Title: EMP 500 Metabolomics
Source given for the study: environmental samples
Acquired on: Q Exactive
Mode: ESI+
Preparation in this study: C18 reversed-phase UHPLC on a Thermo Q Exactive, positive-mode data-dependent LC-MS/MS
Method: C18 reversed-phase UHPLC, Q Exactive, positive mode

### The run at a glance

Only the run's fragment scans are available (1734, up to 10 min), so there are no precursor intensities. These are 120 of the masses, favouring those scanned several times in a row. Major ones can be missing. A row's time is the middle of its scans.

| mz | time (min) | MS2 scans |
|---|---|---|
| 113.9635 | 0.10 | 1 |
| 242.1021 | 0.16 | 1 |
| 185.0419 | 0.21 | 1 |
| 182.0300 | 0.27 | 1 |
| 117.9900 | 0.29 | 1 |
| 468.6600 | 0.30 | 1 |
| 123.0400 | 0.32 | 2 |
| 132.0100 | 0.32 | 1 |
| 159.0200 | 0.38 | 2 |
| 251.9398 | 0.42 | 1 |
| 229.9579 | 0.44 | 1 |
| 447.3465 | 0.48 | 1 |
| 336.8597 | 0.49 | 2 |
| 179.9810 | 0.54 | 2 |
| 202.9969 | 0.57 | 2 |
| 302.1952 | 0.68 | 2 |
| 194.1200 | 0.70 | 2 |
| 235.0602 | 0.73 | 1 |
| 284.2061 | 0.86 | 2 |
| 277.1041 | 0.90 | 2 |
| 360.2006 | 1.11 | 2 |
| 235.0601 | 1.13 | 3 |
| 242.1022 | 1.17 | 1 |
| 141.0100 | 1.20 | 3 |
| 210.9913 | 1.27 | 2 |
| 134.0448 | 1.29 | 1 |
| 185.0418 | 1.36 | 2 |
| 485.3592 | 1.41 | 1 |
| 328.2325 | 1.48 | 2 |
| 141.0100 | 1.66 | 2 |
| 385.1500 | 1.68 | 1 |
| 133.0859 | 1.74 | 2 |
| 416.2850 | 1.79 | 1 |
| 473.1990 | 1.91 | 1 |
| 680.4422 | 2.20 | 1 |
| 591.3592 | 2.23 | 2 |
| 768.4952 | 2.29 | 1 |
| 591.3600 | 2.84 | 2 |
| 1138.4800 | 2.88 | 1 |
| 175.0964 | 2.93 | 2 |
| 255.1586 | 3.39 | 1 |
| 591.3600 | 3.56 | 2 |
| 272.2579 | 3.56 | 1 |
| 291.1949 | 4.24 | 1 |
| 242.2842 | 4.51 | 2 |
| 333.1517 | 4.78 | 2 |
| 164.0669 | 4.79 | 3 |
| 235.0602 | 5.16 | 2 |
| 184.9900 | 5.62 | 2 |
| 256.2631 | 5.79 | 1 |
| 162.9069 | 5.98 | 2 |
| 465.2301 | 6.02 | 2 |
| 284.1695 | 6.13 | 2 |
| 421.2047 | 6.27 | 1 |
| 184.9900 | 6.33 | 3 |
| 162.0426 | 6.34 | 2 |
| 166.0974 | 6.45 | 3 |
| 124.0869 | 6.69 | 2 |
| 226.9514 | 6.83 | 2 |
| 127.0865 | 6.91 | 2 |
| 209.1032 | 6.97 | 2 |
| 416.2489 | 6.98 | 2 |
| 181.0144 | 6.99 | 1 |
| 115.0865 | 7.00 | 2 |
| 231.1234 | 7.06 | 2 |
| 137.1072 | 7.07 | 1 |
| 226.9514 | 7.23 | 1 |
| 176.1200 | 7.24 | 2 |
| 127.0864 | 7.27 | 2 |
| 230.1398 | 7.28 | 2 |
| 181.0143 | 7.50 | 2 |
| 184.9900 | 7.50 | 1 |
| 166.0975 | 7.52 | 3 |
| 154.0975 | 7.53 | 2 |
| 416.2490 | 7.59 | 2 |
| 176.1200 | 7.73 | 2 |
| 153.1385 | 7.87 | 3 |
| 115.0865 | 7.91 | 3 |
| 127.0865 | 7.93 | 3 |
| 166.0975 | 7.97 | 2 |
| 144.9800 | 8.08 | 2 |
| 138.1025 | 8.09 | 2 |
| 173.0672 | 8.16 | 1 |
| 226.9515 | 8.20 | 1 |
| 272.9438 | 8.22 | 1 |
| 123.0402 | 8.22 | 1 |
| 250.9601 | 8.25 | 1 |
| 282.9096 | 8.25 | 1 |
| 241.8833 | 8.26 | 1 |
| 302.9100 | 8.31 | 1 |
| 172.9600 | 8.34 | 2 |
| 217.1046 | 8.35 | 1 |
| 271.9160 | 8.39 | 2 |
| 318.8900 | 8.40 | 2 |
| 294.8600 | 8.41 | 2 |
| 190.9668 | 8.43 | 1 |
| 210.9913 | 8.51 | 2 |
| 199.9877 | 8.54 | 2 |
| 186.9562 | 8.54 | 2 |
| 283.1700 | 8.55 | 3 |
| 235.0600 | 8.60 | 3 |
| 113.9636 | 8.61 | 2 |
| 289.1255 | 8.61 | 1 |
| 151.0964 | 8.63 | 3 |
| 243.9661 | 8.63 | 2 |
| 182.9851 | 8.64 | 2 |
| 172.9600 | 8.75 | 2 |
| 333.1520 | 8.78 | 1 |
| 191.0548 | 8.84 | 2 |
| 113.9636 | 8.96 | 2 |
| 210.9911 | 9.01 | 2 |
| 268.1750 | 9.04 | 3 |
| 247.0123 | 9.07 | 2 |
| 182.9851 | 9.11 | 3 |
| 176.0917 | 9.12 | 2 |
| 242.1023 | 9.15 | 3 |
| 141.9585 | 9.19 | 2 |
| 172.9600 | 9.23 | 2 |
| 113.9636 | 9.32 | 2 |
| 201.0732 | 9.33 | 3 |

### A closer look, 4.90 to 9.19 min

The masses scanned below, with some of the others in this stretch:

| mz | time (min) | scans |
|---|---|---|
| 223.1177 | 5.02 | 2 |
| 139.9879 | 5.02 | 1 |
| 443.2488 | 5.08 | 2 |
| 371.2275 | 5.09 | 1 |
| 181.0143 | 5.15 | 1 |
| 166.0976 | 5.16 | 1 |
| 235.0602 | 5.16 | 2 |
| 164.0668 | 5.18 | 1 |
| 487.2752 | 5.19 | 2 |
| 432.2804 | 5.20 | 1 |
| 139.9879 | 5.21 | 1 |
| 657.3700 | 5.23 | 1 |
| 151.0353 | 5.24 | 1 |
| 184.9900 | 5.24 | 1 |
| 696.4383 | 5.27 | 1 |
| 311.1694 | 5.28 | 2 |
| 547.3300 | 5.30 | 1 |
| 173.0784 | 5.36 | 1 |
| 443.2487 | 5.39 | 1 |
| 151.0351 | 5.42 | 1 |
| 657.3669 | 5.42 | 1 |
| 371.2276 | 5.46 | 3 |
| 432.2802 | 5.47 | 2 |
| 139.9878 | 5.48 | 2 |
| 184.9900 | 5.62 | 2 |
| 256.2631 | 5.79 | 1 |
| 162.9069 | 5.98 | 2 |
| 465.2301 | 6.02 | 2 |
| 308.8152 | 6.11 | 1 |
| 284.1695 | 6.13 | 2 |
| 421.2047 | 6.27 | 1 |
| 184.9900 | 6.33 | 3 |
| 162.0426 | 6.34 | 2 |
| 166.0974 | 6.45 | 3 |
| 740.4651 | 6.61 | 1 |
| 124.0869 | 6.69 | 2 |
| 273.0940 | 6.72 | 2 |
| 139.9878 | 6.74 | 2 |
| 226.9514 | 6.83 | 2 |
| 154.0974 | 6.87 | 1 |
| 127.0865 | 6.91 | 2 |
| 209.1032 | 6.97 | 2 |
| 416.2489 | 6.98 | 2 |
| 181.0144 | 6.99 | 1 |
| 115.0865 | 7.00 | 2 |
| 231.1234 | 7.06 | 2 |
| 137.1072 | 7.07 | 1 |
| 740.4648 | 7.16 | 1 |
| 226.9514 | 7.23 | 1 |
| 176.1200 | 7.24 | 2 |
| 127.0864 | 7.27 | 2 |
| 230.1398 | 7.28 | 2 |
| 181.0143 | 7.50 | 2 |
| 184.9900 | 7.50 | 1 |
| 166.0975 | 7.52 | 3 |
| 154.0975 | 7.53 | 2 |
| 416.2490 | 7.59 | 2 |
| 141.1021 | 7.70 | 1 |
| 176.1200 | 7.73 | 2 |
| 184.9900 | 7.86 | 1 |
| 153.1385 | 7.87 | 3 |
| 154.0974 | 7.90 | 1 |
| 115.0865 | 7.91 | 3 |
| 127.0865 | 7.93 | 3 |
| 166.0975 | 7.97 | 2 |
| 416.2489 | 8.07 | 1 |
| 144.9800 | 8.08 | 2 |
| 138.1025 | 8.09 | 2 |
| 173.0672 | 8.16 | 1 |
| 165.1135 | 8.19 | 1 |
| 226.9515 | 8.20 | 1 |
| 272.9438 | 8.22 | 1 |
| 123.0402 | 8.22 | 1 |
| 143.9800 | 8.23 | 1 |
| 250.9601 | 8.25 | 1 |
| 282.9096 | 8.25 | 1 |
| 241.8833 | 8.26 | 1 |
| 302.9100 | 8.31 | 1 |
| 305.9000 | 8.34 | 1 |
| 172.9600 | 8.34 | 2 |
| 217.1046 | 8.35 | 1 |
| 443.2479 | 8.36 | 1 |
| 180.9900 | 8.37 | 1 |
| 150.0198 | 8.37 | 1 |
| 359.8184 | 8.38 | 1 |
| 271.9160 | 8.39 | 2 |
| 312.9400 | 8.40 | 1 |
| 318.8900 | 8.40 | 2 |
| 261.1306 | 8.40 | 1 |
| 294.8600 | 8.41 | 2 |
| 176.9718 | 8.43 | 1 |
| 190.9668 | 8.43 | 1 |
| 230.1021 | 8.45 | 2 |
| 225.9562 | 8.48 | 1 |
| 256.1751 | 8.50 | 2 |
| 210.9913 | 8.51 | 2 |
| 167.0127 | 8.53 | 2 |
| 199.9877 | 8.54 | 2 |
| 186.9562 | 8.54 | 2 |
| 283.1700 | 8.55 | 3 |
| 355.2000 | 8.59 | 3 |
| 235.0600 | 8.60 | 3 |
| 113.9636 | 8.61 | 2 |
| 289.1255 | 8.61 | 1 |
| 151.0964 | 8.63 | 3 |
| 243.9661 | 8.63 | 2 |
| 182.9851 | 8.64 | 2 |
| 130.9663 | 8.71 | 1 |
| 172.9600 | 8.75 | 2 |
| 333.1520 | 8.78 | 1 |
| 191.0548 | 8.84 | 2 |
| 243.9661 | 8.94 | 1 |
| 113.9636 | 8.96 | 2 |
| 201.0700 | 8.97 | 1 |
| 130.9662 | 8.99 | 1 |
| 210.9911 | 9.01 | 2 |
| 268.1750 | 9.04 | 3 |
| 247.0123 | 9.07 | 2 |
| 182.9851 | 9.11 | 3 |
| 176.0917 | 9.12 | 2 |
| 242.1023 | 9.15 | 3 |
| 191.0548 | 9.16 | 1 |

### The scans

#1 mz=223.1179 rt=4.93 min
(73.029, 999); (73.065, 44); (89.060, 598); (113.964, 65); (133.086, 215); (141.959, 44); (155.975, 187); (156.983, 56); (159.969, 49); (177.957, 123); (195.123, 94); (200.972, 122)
Tentatively 2-[2-[2-(2-hydroxyethoxy)ethoxy]ethoxy]ethyl formate, O=COCCOCCOCCOCCO (C9H18O6, [M+H]+). Estimated probability 0.50. Class: Carboxylic acids and derivatives.
Chance of each structure for C9H18O6 [M+H]+: 2-[2-[2-(2-hydroxyethoxy)ethoxy]ethoxy]ethyl formate, O=COCCOCCOCCOCCO (50%); none of these (50%)
Assigned peaks: 195.123 C8H19O5+; 89.060 C4H9O2+; 73.065 C4H9O+; 73.029 C3H5O2+

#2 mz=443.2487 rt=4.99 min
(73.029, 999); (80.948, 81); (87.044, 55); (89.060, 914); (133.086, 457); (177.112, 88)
Likely formula C19H38O11 ([M+H]+, ion C19H39O11+). Estimated probability 0.76.
Chance of each structure for C19H38O11 [M+H]+: O=COCCOCCOCCOCCOCCOCCOCCOCCOCCO (in silico) (17%); O=C(O)CCOCCOCCOCCOCCOCCOCCOCCOCCO (5%); none of these (78%)
Assigned peaks: 89.060 C4H9O2+; 87.044 C4H7O2+; 73.029 C3H5O2+

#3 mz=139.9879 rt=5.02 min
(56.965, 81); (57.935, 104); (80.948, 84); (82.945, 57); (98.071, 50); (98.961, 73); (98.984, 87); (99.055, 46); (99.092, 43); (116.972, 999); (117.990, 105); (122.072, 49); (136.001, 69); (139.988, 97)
Reads as nickel adduct ion (NiC4H6N2+). Estimated probability 0.60.

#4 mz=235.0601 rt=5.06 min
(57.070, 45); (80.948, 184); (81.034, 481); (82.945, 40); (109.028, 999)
Tentatively Cirsiumaldehyde, O=Cc1ccc(COCc2ccc(C=O)o2)o1 or a related isomer (C12H10O5, [M+H]+). Estimated probability 0.58.
Chance of each structure for C12H10O5 [M+H]+: Cirsiumaldehyde, O=Cc1ccc(COCc2ccc(C=O)o2)o1 (28%); none of these (72%)
Assigned peaks: 109.028 C6H5O2+; 81.034 C5H5O+

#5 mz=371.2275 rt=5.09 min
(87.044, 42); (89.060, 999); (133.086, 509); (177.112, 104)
[M+H]+ of C16H34O9, probably Octaethylene glycol, OCCOCCOCCOCCOCCOCCOCCOCCO. Estimated probability 0.74. Class: Organooxygen compounds.
Chance of each structure for C16H34O9 [M+H]+: Octaethylene glycol, OCCOCCOCCOCCOCCOCCOCCOCCO (74%); none of these (26%)
Assigned peaks: 89.060 C4H9O2+ from *CCOCCO; 87.044 C4H7O2+

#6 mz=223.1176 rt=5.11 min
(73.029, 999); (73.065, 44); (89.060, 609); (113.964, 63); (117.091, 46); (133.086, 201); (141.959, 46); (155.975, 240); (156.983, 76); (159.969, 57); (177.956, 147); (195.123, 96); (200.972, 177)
Tentatively 2-[2-[2-(2-hydroxyethoxy)ethoxy]ethoxy]ethyl formate, O=COCCOCCOCCOCCO (C9H18O6, [M+H]+). Estimated probability 0.50. Class: Carboxylic acids and derivatives.
Chance of each structure for C9H18O6 [M+H]+: 2-[2-[2-(2-hydroxyethoxy)ethoxy]ethoxy]ethyl formate, O=COCCOCCOCCOCCO (50%); none of these (50%)
Assigned peaks: 195.123 C8H19O5+; 117.091 C6H13O2+; 89.060 C4H9O2+; 73.065 C4H9O+; 73.029 C3H5O2+

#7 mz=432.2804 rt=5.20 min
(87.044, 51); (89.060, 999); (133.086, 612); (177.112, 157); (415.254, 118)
[M+NH4]+ of C18H38O10, probably Nonaethylene glycol, OCCOCCOCCOCCOCCOCCOCCOCCOCCO. Estimated probability 0.88. Class: Organooxygen compounds.
Chance of each structure for C18H38O10 [M+NH4]+: Nonaethylene glycol, OCCOCCOCCOCCOCCOCCOCCOCCOCCO (88%); none of these (12%)
Assigned peaks: 415.254 C18H39O10+; 89.060 C4H9O2+ from *CCOCCO; 87.044 C4H7O2+

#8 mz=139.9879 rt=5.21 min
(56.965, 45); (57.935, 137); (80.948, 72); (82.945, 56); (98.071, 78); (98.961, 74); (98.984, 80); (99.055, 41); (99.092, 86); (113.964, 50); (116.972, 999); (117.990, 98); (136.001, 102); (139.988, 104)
Reads as nickel adduct ion (NiC4H6N2+). Estimated probability 0.60.

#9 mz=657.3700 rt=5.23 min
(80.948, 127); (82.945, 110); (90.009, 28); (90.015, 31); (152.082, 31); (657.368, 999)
Tentative composition C28H58NaO15+. Another ion of the same compound would help confirm this.

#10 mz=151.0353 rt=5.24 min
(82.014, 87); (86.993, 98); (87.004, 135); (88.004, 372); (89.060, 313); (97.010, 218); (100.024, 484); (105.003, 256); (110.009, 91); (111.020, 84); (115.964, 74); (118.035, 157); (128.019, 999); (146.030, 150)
Reads as magnesium adduct ion (MgC5H7N2O2+). A better scan would help confirm this. Estimated probability 0.80.

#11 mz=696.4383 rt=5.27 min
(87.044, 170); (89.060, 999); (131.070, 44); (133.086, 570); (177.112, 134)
[M+NH4]+ of C30H62O16, probably HO-PEG15-OH, OCCOCCOCCOCCOCCOCCOCCOCCOCCOCCOCCOCCOCCOCCOCCO. Estimated probability 0.89. Class: Organooxygen compounds.
Chance of each structure for C30H62O16 [M+NH4]+: HO-PEG15-OH, OCCOCCOCCOCCOCCOCCOCCOCCOCCOCCOCCOCCOCCOCCOCCO (89%); none of these (11%)
Assigned peaks: 131.070 C6H11O3+; 89.060 C4H9O2+ from *CCOCCO; 87.044 C4H7O2+

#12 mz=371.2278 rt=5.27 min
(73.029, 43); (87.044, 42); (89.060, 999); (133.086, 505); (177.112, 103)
[M+H]+ of C16H34O9, probably Octaethylene glycol, OCCOCCOCCOCCOCCOCCOCCOCCO. Estimated probability 0.73. Class: Organooxygen compounds.
Chance of each structure for C16H34O9 [M+H]+: Octaethylene glycol, OCCOCCOCCOCCOCCOCCOCCOCCO (73%); none of these (27%)
Assigned peaks: 89.060 C4H9O2+ from *CCOCCO; 87.044 C4H7O2+; 73.029 C3H5O2+

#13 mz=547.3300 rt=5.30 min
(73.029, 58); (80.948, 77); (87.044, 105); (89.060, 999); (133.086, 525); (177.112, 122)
[M+H]+ of C24H50O13, probably dodecaethylene glycol, OCCOCCOCCOCCOCCOCCOCCOCCOCCOCCOCCOCCO. Estimated probability 0.84. Class: Organooxygen compounds.
Chance of each structure for C24H50O13 [M+H]+: dodecaethylene glycol, OCCOCCOCCOCCOCCOCCOCCOCCOCCOCCOCCOCCO (84%); none of these (16%)
Assigned peaks: 89.060 C4H9O2+ from *CCOCCO; 87.044 C4H7O2+; 73.029 C3H5O2+

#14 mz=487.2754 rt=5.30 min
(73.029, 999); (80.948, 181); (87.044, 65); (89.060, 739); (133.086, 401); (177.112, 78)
Tentative composition C21H43O12+. Estimated probability 0.54.
Chance of each structure for C21H42O12 [M+H]+: O=COCCOCCOCCOCCOCCOCCOCCOCCOCCOCCO (in silico) (14%); none of these (86%)
Assigned peaks: 89.060 C4H9O2+; 87.044 C4H7O2+; 73.029 C3H5O2+

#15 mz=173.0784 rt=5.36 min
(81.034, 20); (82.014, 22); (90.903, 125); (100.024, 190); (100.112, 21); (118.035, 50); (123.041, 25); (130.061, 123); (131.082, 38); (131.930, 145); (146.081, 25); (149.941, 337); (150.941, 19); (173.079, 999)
Ion formula C6H14NaO4+; adduct and structure open. Another ion of the same compound would help confirm this.

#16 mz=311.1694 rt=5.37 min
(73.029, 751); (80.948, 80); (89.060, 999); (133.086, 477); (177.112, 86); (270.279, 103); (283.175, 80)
Tentatively O=COCCOCCOCCOCCOCCOCCO (C13H26O8, [M+H]+). Estimated probability 0.64.
Chance of each structure for C13H26O8 [M+H]+: O=COCCOCCOCCOCCOCCOCCO (64%); O=C(O)CCOCCOCCOCCOCCOCCO (4%); none of these (32%)
Assigned peaks: 283.175 C12H27O7+; 89.060 C4H9O2+; 73.029 C3H5O2+

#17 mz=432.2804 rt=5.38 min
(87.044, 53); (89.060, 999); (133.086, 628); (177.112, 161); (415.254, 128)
[M+NH4]+ of C18H38O10, probably Nonaethylene glycol, OCCOCCOCCOCCOCCOCCOCCOCCOCCO. Estimated probability 0.88.
Chance of each structure for C18H38O10 [M+NH4]+: Nonaethylene glycol, OCCOCCOCCOCCOCCOCCOCCOCCOCCO (88%); none of these (12%)
Assigned peaks: 415.254 C18H39O10+; 89.060 C4H9O2+ from *CCOCCO; 87.044 C4H7O2+

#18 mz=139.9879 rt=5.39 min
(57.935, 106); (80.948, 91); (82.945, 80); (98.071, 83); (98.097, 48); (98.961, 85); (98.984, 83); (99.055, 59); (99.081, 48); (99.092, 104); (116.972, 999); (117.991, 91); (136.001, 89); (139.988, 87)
Reads as nickel adduct ion (NiC4H6N2+). Estimated probability 0.60.

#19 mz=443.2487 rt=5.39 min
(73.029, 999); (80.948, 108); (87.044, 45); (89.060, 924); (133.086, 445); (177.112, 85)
Likely formula C19H38O11 ([M+H]+, ion C19H39O11+). Estimated probability 0.76.
Chance of each structure for C19H38O11 [M+H]+: O=COCCOCCOCCOCCOCCOCCOCCOCCOCCO (in silico) (17%); O=C(O)CCOCCOCCOCCOCCOCCOCCOCCOCCO (5%); none of these (78%)
Assigned peaks: 89.060 C4H9O2+; 87.044 C4H7O2+; 73.029 C3H5O2+

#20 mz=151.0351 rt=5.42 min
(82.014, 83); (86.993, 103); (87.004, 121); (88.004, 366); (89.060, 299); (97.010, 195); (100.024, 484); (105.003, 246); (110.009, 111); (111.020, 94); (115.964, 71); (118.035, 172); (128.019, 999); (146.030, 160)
Reads as magnesium adduct ion (MgC5H7N2O2+). A better scan would help confirm this. Estimated probability 0.80.

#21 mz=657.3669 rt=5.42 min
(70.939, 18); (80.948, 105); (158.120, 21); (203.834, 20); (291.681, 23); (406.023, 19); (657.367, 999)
Tentative composition C28H58NaO15+. A better scan would help confirm this.

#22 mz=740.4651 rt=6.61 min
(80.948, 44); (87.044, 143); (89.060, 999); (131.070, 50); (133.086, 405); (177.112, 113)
[M+NH4]+ of C32H66O17, probably HO-PEG16-OH, OCCOCCOCCOCCOCCOCCOCCOCCOCCOCCOCCOCCOCCOCCOCCOCCO. Estimated probability 0.83.
Chance of each structure for C32H66O17 [M+NH4]+: HO-PEG16-OH, OCCOCCOCCOCCOCCOCCOCCOCCOCCOCCOCCOCCOCCOCCOCCOCCO (83%); none of these (17%)
Assigned peaks: 131.070 C6H11O3+; 89.060 C4H9O2+ from *CCOCCO; 87.044 C4H7O2+

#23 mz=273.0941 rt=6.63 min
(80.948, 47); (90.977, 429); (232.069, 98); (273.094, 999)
Tentative composition C10H18NaO7+. Another ion of the same compound would help confirm this.

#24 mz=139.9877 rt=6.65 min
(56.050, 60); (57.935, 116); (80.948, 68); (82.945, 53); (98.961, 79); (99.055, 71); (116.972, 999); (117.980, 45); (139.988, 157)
Reads as inorganic or metal-containing ion. A better scan would help confirm this. Estimated probability 0.78.

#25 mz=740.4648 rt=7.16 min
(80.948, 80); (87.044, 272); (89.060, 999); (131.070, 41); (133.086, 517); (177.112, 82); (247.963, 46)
[M+NH4]+ of C32H66O17, probably HO-PEG16-OH, OCCOCCOCCOCCOCCOCCOCCOCCOCCOCCOCCOCCOCCOCCOCCOCCO. Estimated probability 0.83. Class: Organooxygen compounds.
Chance of each structure for C32H66O17 [M+NH4]+: HO-PEG16-OH, OCCOCCOCCOCCOCCOCCOCCOCCOCCOCCOCCOCCOCCOCCOCCOCCO (83%); none of these (17%)
Assigned peaks: 131.070 C6H11O3+; 89.060 C4H9O2+ from *CCOCCO; 87.044 C4H7O2+

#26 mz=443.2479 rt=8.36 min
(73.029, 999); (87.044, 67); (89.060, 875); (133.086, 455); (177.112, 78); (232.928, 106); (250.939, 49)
Likely formula C19H38O11 ([M+H]+, ion C19H39O11+). Estimated probability 0.76.
Chance of each structure for C19H38O11 [M+H]+: O=COCCOCCOCCOCCOCCOCCOCCOCCOCCO (in silico) (17%); O=C(O)CCOCCOCCOCCOCCOCCOCCOCCOCCO (5%); none of these (78%)
Assigned peaks: 89.060 C4H9O2+; 87.044 C4H7O2+; 73.029 C3H5O2+

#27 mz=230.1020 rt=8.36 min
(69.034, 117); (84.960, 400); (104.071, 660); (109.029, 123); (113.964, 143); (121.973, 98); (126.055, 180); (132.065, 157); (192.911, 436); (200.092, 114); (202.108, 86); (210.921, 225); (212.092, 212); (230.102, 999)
Ion formula C10H16NO5+; adduct and structure open. A better scan would help confirm this. Estimated probability 0.97.
Assigned peaks: 230.102 C10H16NO5+ (precursor); 212.092 C10H14NO4+; 202.108 C9H16NO4+; 200.092 C9H14NO4+; 132.065 C5H10NO3+; 126.055 C6H8NO2+; 109.029 C6H5O2+; 104.071 C4H10NO2+; 69.034 C4H5O+

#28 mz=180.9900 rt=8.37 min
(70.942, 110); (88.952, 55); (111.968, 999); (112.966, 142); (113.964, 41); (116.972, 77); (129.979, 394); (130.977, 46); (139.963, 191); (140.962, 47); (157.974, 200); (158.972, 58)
Reads as inorganic or metal-containing ion. Estimated probability 0.80.

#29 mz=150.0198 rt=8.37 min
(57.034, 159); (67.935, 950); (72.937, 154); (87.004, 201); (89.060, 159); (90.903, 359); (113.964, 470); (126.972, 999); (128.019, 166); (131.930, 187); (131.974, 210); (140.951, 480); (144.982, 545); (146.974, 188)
Reads as inorganic or metal-containing ion. Estimated probability 0.80.

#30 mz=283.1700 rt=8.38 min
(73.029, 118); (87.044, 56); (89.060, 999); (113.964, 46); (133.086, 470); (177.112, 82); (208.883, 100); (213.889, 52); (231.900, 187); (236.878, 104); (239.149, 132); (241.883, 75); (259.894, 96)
Small ions: 89.060 C4H9O2+, 87.044 C4H7O2+, 73.029 C3H5O2+. Often a marker: 89.060 (polyethylene glycol unit); isomers are possible. Formula: undetermined. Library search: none.

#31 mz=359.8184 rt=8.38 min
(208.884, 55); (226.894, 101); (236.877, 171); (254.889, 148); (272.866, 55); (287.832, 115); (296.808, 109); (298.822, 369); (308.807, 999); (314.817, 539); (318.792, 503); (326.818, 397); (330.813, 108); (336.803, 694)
Reads as inorganic or metal-containing ion. Estimated probability 0.80.

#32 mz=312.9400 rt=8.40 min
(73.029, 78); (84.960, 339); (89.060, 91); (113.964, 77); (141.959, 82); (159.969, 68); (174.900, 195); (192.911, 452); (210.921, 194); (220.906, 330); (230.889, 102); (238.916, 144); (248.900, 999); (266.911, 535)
Reads as inorganic or metal-containing ion. Estimated probability 0.80.

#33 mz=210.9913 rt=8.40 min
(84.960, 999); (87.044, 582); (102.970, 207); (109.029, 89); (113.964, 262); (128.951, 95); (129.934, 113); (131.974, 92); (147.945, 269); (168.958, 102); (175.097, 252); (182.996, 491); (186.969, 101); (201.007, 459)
Reads as inorganic or metal-containing ion. Estimated probability 0.80.

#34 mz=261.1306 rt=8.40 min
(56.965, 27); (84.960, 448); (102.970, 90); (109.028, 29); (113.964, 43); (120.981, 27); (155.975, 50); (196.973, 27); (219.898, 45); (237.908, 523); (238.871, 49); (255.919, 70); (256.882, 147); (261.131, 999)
Ion formula C10H22NaO6+; adduct and structure open. Another ion of the same compound would help confirm this. Much of the strong signal is not assigned to this ion.

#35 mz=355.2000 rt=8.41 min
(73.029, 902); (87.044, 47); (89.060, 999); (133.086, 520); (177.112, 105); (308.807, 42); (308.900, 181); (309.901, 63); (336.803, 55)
Small ions: 89.060 C4H9O2+, 73.029 C3H5O2+. Often a marker: 89.060 (polyethylene glycol unit); isomers are possible. Formula: undetermined. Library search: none.

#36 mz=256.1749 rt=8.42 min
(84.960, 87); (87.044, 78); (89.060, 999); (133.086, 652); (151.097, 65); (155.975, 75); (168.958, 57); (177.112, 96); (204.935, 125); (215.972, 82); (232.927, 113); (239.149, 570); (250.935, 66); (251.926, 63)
Tentatively pentaethylene glycol, OCCOCCOCCOCCOCCO (C10H22O6, [M+NH4]+). Estimated probability 0.59.
Chance of each structure for C10H22O6 [M+NH4]+: pentaethylene glycol, OCCOCCOCCOCCOCCO (59%); none of these (41%)
Assigned peaks: 239.149 C10H23O6+; 151.097 C6H15O4+; 89.060 C4H9O2+; 87.044 C4H7O2+

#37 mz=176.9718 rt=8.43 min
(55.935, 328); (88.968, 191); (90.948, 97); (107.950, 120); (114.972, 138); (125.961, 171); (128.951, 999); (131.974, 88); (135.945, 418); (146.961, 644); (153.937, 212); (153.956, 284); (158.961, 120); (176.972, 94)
Reads as inorganic or metal-containing ion. Estimated probability 0.80.

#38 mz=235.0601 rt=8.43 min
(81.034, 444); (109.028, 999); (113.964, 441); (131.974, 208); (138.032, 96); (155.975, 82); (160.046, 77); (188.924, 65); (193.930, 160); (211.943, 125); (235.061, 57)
Tentatively Cirsiumaldehyde, O=Cc1ccc(COCc2ccc(C=O)o2)o1 (C12H10O5, [M+H]+). Estimated probability 0.54.
Chance of each structure for C12H10O5 [M+H]+: Cirsiumaldehyde, O=Cc1ccc(COCc2ccc(C=O)o2)o1 (54%); 3-[(2-formylfuran-3-yl)methoxymethyl]furan-2-carbaldehyde, O=Cc1occc1COCc1ccoc1C=O (4%); none of these (42%)
Assigned peaks: 235.061 C12H11O5+ (precursor); 109.028 C6H5O2+; 81.034 C5H5O+

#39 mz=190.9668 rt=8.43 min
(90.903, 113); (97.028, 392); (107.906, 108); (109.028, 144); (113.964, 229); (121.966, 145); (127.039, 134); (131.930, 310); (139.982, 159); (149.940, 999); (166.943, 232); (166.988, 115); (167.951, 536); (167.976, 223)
Reads as inorganic or metal-containing ion. Estimated probability 0.80.

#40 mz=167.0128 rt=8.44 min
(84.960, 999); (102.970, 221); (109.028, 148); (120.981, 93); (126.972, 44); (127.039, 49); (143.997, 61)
Reads as calcium adduct ion (CaC5H7N2O2+). Estimated probability 0.61.

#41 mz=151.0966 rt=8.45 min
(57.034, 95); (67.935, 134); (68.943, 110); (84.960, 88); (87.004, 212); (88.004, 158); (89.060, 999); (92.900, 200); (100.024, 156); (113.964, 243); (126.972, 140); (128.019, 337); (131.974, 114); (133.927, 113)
Likely formula C6H14O4 ([M+H]+, ion C6H15O4+). Much of the strong signal is not assigned to this ion.

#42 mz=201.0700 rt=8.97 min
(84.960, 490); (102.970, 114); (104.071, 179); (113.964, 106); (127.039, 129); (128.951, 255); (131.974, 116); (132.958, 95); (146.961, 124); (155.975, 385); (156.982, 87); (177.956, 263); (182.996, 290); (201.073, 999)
Formula: undetermined. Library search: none.

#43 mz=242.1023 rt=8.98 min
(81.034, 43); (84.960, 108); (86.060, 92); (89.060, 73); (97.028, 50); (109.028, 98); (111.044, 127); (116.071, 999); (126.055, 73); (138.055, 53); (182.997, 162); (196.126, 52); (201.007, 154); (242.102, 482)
Tentative composition C11H16NO5+. Estimated probability 0.69.
Assigned peaks: 242.102 C11H16NO5+ (precursor); 138.055 C7H8NO2+; 126.055 C6H8NO2+; 116.071 C5H10NO2+; 111.044 C6H7O2+; 109.028 C6H5O2+; 97.028 C5H5O2+; 89.060 C4H9O2+; 86.060 C4H8NO+; 81.034 C5H5O+

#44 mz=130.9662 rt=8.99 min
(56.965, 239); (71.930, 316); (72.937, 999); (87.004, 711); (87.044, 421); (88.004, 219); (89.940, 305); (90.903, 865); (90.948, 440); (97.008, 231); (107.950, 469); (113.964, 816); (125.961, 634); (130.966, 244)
Reads as iron adduct ion (FeC2H5NO2+). Estimated probability 0.97.

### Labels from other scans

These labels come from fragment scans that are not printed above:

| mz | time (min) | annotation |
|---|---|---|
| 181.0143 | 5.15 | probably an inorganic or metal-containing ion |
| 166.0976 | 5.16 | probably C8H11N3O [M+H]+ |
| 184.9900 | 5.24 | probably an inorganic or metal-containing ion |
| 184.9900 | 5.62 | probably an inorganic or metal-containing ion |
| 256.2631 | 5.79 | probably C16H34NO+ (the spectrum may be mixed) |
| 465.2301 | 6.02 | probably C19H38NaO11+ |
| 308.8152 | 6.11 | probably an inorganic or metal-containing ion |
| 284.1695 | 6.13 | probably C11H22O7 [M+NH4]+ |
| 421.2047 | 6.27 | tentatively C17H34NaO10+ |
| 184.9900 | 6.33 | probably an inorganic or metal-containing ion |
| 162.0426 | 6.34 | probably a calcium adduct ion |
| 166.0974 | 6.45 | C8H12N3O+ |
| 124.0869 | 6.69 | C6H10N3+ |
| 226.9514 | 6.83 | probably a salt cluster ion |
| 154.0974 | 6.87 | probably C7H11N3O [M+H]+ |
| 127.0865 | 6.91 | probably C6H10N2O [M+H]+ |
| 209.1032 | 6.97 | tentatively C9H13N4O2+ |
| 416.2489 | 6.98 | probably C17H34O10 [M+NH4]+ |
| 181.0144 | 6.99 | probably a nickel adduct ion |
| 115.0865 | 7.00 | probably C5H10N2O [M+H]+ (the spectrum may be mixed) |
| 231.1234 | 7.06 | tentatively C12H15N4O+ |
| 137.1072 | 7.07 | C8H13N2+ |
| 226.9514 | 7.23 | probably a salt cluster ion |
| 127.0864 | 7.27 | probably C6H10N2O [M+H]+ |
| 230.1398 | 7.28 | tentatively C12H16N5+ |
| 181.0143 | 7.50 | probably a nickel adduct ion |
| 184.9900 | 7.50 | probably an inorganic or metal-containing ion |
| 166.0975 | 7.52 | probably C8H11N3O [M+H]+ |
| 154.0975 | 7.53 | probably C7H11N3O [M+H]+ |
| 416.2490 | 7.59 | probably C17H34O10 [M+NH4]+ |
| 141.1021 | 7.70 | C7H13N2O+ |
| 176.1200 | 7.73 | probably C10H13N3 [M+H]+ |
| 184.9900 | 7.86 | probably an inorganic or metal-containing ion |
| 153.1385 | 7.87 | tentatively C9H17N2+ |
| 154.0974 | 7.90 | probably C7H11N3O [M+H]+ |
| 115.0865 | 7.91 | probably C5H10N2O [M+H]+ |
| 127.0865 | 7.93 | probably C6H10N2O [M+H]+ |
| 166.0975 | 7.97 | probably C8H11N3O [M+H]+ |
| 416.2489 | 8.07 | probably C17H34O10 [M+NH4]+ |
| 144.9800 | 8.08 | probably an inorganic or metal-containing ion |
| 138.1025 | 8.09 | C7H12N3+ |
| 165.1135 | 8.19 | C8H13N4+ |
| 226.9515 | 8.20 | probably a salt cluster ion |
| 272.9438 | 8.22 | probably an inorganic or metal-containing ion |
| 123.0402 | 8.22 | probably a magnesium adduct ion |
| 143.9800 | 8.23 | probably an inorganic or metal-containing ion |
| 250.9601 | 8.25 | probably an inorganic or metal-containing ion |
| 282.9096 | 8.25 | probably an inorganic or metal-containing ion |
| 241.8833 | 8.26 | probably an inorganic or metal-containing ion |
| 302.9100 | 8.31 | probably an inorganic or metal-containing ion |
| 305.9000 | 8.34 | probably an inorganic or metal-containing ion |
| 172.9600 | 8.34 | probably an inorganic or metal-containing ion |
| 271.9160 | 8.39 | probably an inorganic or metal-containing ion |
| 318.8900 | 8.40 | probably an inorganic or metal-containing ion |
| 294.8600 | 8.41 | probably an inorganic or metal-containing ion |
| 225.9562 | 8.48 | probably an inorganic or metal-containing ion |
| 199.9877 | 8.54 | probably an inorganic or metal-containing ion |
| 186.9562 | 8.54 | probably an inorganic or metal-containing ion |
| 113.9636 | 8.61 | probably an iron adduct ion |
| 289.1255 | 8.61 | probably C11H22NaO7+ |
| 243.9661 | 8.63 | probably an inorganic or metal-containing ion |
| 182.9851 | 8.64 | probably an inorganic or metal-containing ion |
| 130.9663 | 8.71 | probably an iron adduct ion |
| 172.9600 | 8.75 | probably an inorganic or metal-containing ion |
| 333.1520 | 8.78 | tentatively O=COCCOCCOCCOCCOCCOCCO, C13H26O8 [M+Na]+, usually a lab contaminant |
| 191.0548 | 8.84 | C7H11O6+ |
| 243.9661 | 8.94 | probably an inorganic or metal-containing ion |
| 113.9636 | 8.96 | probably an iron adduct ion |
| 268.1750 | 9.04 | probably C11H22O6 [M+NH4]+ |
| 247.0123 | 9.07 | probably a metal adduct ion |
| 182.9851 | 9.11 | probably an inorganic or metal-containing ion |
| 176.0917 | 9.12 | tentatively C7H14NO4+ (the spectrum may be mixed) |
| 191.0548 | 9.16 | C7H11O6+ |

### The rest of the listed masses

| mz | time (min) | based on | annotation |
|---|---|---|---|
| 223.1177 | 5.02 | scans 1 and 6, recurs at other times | tentatively 2-[2-[2-(2-hydroxyethoxy)ethoxy]ethoxy]ethyl formate, C9H18O6 [M+H]+, usually a lab contaminant (perhaps background, or a peak's tail) |
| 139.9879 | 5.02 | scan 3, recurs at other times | probably a nickel adduct ion (perhaps background, or a peak's tail) |
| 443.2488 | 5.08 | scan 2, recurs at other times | probably C19H38O11 [M+H]+ (perhaps background, or a peak's tail) |
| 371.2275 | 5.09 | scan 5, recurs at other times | likely Octaethylene glycol, C16H34O9 [M+H]+, usually a lab contaminant (perhaps background, or a peak's tail) |
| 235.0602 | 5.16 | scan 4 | tentatively Cirsiumaldehyde or an isomer, C12H10O5 [M+H]+ |
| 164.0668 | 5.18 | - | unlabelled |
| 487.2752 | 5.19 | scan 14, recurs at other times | tentatively C21H43O12+ (perhaps background, or a peak's tail) |
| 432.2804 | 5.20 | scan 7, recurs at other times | likely Nonaethylene glycol, C18H38O10 [M+NH4]+, usually a lab contaminant (perhaps background, or a peak's tail) |
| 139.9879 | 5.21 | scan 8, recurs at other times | probably a nickel adduct ion (perhaps background, or a peak's tail) |
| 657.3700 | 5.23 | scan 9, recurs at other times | tentatively C28H58NaO15+ (perhaps background, or a peak's tail) |
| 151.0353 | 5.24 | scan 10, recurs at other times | probably a magnesium adduct ion (perhaps background, or a peak's tail) |
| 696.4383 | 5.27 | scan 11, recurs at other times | likely HO-PEG15-OH, C30H62O16 [M+NH4]+, usually a lab contaminant (perhaps background, or a peak's tail) |
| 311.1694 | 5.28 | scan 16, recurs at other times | tentatively O=COCCOCCOCCOCCOCCOCCO, C13H26O8 [M+H]+, usually a lab contaminant (perhaps background, or a peak's tail) |
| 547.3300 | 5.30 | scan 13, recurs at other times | likely dodecaethylene glycol, C24H50O13 [M+H]+, usually a lab contaminant (perhaps background, or a peak's tail) |
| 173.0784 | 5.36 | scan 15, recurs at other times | probably C6H14NaO4+ (perhaps background, or a peak's tail) |
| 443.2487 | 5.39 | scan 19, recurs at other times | probably C19H38O11 [M+H]+ (perhaps background, or a peak's tail) |
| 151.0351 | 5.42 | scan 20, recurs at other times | probably a magnesium adduct ion (perhaps background, or a peak's tail) |
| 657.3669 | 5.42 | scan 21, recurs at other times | tentatively C28H58NaO15+ (perhaps background, or a peak's tail) |
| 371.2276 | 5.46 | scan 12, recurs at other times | likely Octaethylene glycol, C16H34O9 [M+H]+, usually a lab contaminant (perhaps background, or a peak's tail) |
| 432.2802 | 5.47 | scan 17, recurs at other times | likely Nonaethylene glycol, C18H38O10 [M+NH4]+, usually a lab contaminant (perhaps background, or a peak's tail) |
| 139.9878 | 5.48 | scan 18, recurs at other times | probably a nickel adduct ion (perhaps background, or a peak's tail) |
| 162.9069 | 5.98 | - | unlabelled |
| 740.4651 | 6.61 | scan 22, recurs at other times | likely HO-PEG16-OH, C32H66O17 [M+NH4]+, usually a lab contaminant (perhaps background, or a peak's tail) |
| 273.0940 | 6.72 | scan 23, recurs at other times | tentatively C10H18NaO7+ (perhaps background, or a peak's tail) |
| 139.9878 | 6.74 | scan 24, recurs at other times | probably an inorganic or metal-containing ion (perhaps background, or a peak's tail) |
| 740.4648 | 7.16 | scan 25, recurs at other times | likely HO-PEG16-OH, C32H66O17 [M+NH4]+, usually a lab contaminant (perhaps background, or a peak's tail) |
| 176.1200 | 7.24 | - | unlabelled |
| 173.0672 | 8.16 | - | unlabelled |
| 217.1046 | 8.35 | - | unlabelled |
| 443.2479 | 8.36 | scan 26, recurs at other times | probably C19H38O11 [M+H]+ (perhaps background, or a peak's tail) |
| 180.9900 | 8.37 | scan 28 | probably an inorganic or metal-containing ion |
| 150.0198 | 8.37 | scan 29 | probably an inorganic or metal-containing ion |
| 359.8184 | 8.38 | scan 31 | probably an inorganic or metal-containing ion |
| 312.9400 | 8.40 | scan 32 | probably an inorganic or metal-containing ion |
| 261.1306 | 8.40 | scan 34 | probably C10H22NaO6+ (the spectrum may be mixed) |
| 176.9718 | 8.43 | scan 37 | probably an inorganic or metal-containing ion |
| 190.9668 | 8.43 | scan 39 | probably an inorganic or metal-containing ion |
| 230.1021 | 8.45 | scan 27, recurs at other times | probably C10H16NO5+ (perhaps background, or a peak's tail) |
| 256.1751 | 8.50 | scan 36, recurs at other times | tentatively pentaethylene glycol, C10H22O6 [M+NH4]+, usually a lab contaminant (perhaps background, or a peak's tail) |
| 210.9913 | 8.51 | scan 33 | probably an inorganic or metal-containing ion |
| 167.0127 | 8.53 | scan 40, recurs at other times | probably a calcium adduct ion (perhaps background, or a peak's tail) |
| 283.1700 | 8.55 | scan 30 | unlabelled |
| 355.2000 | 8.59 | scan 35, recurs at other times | unlabelled (perhaps background, or a peak's tail) |
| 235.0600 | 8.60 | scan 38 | tentatively Cirsiumaldehyde, C12H10O5 [M+H]+ |
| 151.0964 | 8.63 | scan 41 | probably C6H14O4 [M+H]+ (the spectrum may be mixed) |
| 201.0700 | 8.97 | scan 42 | unlabelled |
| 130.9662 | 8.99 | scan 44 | probably an iron adduct ion |
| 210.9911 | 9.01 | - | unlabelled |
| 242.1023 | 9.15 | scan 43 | tentatively C11H16NO5+ |